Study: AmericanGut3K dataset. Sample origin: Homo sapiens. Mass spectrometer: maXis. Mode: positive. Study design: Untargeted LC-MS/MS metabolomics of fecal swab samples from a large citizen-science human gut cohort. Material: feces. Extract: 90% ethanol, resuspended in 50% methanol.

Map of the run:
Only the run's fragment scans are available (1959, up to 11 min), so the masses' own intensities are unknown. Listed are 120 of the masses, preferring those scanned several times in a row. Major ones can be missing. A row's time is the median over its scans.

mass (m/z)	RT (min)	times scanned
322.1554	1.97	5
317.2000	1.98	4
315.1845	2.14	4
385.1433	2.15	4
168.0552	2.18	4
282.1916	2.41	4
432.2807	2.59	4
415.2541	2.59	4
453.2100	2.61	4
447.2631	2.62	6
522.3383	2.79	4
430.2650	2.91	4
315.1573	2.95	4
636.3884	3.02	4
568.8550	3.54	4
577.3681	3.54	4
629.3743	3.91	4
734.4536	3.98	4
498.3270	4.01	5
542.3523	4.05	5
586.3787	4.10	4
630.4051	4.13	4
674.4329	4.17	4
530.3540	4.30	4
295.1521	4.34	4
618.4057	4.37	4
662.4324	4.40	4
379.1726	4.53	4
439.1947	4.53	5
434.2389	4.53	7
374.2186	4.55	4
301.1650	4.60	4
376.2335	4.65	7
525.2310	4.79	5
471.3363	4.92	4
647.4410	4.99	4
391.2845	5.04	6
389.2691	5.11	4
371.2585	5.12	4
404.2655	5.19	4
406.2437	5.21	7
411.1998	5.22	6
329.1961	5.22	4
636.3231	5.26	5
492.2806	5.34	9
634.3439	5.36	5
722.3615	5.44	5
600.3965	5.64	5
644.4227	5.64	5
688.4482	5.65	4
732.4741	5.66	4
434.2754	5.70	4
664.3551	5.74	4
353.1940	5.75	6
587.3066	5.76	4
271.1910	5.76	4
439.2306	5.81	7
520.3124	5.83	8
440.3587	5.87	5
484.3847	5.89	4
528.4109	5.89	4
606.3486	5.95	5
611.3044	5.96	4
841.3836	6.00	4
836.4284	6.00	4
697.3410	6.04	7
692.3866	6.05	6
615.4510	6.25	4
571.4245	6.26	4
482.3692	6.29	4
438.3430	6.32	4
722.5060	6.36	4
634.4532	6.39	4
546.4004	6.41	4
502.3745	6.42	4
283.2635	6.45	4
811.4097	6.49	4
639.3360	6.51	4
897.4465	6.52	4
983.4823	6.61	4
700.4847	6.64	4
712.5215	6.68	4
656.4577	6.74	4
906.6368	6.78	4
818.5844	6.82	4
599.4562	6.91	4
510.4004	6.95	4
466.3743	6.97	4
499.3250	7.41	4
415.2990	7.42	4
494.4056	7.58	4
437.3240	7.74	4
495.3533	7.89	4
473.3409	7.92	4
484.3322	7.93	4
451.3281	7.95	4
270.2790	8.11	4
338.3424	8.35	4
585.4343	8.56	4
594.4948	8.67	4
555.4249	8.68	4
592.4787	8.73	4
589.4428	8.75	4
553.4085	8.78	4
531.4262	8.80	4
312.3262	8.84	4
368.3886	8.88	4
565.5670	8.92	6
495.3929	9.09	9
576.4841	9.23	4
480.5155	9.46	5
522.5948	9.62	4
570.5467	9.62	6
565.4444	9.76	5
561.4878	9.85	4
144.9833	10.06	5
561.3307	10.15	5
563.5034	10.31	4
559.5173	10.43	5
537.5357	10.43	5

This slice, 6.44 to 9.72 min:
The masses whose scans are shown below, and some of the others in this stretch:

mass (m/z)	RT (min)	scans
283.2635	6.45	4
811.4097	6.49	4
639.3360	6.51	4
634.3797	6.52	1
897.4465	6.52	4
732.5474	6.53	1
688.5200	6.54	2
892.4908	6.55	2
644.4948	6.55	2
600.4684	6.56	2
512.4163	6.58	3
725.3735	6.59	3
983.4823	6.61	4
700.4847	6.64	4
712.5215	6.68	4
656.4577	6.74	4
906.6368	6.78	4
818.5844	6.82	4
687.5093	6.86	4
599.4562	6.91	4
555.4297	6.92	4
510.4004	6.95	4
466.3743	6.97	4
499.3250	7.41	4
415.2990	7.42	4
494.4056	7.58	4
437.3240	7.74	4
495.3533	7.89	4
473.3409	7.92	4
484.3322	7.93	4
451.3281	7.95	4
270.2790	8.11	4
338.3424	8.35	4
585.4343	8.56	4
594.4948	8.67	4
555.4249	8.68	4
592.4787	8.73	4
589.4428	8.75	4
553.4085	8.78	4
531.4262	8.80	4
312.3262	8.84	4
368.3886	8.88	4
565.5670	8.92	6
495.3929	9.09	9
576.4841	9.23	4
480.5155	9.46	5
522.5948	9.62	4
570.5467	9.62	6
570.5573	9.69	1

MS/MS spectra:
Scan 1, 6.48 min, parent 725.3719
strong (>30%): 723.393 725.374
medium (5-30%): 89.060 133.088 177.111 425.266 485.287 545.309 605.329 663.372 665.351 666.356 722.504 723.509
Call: Ion formula probably C35H58NaO14+. This scan alone may not settle the call.

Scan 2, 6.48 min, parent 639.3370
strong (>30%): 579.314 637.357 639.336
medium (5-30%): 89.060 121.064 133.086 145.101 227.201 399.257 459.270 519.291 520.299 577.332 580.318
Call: Ion formula probably C31H52NaO12+. This scan alone may not settle the call.
Annotated peaks: 89.060 = C4H9O2+; 121.064 = C8H9O+; 145.101 = C11H13+; 227.201 = C14H27O2+; 399.257 = C18H39O9+; 459.270 = C25H40NaO6+; 577.332 = C30H50NaO9+ (CH2O3 lost); 579.314 = C29H48NaO10+ (C2H4O2 lost); 639.336 = C31H52NaO12+ precursor

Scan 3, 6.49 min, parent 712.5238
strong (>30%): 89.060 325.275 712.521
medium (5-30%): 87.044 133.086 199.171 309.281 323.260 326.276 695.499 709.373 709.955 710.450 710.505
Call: Ion formula probably C36H74NO12+. This scan alone may not settle the call.
Annotated peaks: 87.044 = C4H7O2+; 89.060 = C4H9O2+; 323.260 = C23H33N+•; 325.275 = C20H37O3+; 712.521 = C36H74NO12+ precursor

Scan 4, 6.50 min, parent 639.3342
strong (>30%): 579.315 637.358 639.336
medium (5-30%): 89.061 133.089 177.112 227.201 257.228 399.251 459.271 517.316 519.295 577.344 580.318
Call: Ion formula probably C31H52NaO12+. This scan alone may not settle the call.
Annotated peaks: 227.201 = C14H27O2+; 399.251 = C23H36NaO4+; 459.271 = C25H40NaO6+; 519.295 = C29H43O8+; 639.336 = C31H52NaO12+ precursor

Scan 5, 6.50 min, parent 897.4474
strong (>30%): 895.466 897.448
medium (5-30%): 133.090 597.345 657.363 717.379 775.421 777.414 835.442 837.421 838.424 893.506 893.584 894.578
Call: Ion formula probably C43H70NaO18+. This scan alone may not settle the call.

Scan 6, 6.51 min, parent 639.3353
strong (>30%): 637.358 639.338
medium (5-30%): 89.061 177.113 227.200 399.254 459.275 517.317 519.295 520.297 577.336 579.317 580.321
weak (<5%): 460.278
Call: Ion formula probably C31H52NaO12+. This scan alone may not settle the call.
Annotated peaks: 227.200 = C14H27O2+; 517.317 = C30H45O7+; 577.336 = C30H50NaO9+ (CH2O3 lost); 579.317 = C31H47O10+; 639.338 = C31H52NaO12+ precursor

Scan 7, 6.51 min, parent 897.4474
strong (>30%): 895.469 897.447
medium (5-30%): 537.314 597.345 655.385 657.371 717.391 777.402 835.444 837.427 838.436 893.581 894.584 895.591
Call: Ion formula probably C43H70NaO18+. This scan alone may not settle the call.

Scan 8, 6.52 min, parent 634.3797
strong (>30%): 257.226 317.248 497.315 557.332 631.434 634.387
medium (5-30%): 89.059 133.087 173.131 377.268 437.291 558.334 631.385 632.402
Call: Ion formula probably C31H56NO12+. This ion alone may not settle the call.
Annotated peaks: 89.059 = C4H9O2+; 173.131 = C13H17+; 257.226 = C19H29+; 317.248 = C21H33O2+; 377.268 = C23H37O4+; 497.315 = C30H43NO5+•; 557.332 = C29H49O10+ (C2H7NO2 lost)

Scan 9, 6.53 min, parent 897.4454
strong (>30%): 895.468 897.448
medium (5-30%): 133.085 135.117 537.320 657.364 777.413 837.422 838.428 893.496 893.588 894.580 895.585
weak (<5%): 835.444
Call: Ion formula probably C43H70NaO18+. This scan alone may not settle the call.

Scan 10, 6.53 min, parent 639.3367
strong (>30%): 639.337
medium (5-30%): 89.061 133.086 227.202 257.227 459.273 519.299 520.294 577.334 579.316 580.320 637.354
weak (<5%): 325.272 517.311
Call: Ion formula probably C31H52NaO12+. This scan alone may not settle the call.
Annotated peaks: 257.227 = C19H29+; 459.273 = C25H40NaO6+; 517.311 = C28H46NaO7+; 577.334 = C30H50NaO9+ (CH2O3 lost); 639.337 = C31H52NaO12+ precursor

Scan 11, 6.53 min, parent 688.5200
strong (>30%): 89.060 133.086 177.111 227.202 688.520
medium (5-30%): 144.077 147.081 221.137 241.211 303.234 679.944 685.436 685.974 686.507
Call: Likely formula C34H70O12 ([M+NH4]+, ion C34H74NO12+). Likely class: Organooxygen compounds.
Ranked candidates for C34H70O12 [M+NH4]+: 0.19 CCCCCCCCCCCCOCCOCCOCCOCCOCCOCCOCCOCCOCCOCCOCCO; 0.81 none of these
Annotated peaks: 89.060 = C4H9O2+; 147.081 = C10H11O+; 221.137 = C10H21O5+; 688.520 = C34H74NO12+ precursor

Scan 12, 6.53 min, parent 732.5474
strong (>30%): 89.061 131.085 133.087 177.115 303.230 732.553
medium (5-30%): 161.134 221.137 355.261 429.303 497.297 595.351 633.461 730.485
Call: Fragments with one fitting formula: 131.085 C10H11+. No confident formula. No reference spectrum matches.

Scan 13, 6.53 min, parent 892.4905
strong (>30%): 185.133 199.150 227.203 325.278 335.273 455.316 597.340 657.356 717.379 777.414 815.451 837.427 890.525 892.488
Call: Ion formula probably C43H74NO18+.
Annotated peaks: 185.133 = C14H17+; 335.273 = C25H35+; 455.316 = C29H43O4+; 777.414 = C37H63NO16+•; 815.451 = C37H69NO18+•; 892.488 = C43H74NO18+ precursor

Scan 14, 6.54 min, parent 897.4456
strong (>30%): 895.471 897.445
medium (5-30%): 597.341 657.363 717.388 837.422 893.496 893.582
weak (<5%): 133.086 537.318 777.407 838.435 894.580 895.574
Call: Ion formula probably C43H70NaO18+. This scan alone may not settle the call.
Annotated peaks: 537.318 = C31H46NaO6+; 777.407 = C41H61O14+; 837.422 = C41H66NaO16+ (C2H4O2 lost); 897.445 = C43H70NaO18+ precursor

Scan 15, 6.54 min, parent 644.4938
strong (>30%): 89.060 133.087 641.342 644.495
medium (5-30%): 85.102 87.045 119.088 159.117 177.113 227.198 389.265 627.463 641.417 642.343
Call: Tentatively CCCCCCCCCCCCOCCOCCOCCOCCOCCOCCOCCOCCOCCOCCO or a related isomer (C32H66O11, [M+NH4]+).

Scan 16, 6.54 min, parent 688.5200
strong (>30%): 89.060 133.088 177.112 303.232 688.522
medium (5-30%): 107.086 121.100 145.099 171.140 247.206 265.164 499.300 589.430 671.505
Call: Ion formula probably C34H74NO12+.
Annotated peaks: 89.060 = C4H9O2+; 107.086 = C8H11+; 121.100 = C9H13+; 247.206 = C17H27O+; 265.164 = C12H25O6+; 303.232 = C20H31O2+; 589.430 = C32H61O9+; 688.522 = C34H74NO12+ precursor

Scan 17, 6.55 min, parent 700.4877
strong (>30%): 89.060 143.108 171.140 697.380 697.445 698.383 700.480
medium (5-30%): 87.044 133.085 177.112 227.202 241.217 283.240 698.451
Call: Ion formula probably C34H70NO13+.

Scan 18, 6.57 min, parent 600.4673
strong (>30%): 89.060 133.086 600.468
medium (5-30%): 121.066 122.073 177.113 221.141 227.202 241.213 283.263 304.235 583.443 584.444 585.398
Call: [M+NH4]+ of C30H62O10; probably Polidocanol, CCCCCCCCCCCCOCCOCCOCCOCCOCCOCCOCCOCCOCCO or a near isomer.
Annotated peaks: 89.060 = C4H9O2+; 122.073 = C8H10O+•; 221.141 = C13H19NO2+•; 283.263 = C18H35O2+; 583.443 = C30H63O10+ (NH3 lost); 600.468 = C30H66NO10+ precursor

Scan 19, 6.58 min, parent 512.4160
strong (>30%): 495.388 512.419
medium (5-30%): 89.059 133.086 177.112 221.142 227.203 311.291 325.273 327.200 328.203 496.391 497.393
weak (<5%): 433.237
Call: Mass differences fit NH3 to 495.388. Fragments with one fitting formula: 89.059 C4H9O2+. Possible markers: 89.059 (polyethylene glycol unit). No confident formula. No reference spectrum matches.

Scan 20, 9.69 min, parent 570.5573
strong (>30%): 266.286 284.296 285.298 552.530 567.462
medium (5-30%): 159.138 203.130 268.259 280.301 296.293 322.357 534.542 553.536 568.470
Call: Fragments with one fitting formula: 159.138 C9H19O2+. No confident formula. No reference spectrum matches.

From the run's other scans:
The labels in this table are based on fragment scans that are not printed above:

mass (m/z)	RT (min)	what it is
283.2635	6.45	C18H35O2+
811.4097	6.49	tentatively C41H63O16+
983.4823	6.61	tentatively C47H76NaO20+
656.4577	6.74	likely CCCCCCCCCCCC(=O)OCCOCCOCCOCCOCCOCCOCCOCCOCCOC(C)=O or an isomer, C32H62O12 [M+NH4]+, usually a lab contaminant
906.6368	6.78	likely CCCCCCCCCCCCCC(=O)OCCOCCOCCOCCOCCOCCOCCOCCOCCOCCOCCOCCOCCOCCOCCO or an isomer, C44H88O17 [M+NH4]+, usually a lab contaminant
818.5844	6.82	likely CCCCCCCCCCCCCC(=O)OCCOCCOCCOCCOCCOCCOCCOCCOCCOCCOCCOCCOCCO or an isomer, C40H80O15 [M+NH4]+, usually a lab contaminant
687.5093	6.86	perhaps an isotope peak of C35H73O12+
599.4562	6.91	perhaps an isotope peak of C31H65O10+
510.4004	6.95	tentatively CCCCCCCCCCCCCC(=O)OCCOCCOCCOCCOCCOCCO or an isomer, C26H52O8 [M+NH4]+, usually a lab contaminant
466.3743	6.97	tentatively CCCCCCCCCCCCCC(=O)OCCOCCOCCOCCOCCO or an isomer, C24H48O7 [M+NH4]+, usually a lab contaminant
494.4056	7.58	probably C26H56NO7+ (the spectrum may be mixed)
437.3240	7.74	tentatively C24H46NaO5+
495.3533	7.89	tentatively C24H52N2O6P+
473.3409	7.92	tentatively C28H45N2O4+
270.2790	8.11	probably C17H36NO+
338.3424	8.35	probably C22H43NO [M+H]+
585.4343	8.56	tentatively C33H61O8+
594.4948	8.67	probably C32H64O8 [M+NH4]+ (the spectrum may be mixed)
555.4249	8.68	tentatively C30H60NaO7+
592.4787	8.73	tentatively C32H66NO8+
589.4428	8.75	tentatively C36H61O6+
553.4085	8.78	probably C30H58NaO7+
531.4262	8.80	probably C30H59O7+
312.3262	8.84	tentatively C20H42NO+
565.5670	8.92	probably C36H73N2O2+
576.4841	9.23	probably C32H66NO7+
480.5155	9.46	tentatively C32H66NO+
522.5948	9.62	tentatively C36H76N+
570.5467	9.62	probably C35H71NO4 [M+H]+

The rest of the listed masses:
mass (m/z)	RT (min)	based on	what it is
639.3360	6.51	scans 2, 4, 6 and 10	tentatively C31H52NaO12+
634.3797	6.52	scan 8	tentatively C31H56NO12+
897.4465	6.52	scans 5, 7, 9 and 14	tentatively C43H70NaO18+
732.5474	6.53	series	likely an ethoxylated polymer, in a series with steps of C2H4O
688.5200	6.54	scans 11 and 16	probably C34H70O12 [M+NH4]+, in a PEG-type series, so probably a contaminant
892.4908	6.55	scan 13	tentatively C43H74NO18+
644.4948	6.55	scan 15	tentatively CCCCCCCCCCCCOCCOCCOCCOCCOCCOCCOCCOCCOCCOCCO or an isomer, C32H66O11 [M+NH4]+, usually a lab contaminant
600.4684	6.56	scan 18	likely Polidocanol or an isomer, C30H62O10 [M+NH4]+, usually a lab contaminant
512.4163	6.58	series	likely an ethoxylated polymer, in a series with steps of C2H4O
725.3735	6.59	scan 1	tentatively C35H58NaO14+
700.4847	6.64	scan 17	tentatively C34H70NO13+
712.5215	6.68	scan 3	tentatively C36H74NO12+
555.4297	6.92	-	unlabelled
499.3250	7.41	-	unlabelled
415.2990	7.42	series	likely an ethoxylated polymer, in a series with steps of C2H4O
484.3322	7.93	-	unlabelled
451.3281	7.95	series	likely an ethoxylated polymer, in a series with steps of C2H4O
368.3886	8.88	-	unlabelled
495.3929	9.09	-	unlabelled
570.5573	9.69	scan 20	unlabelled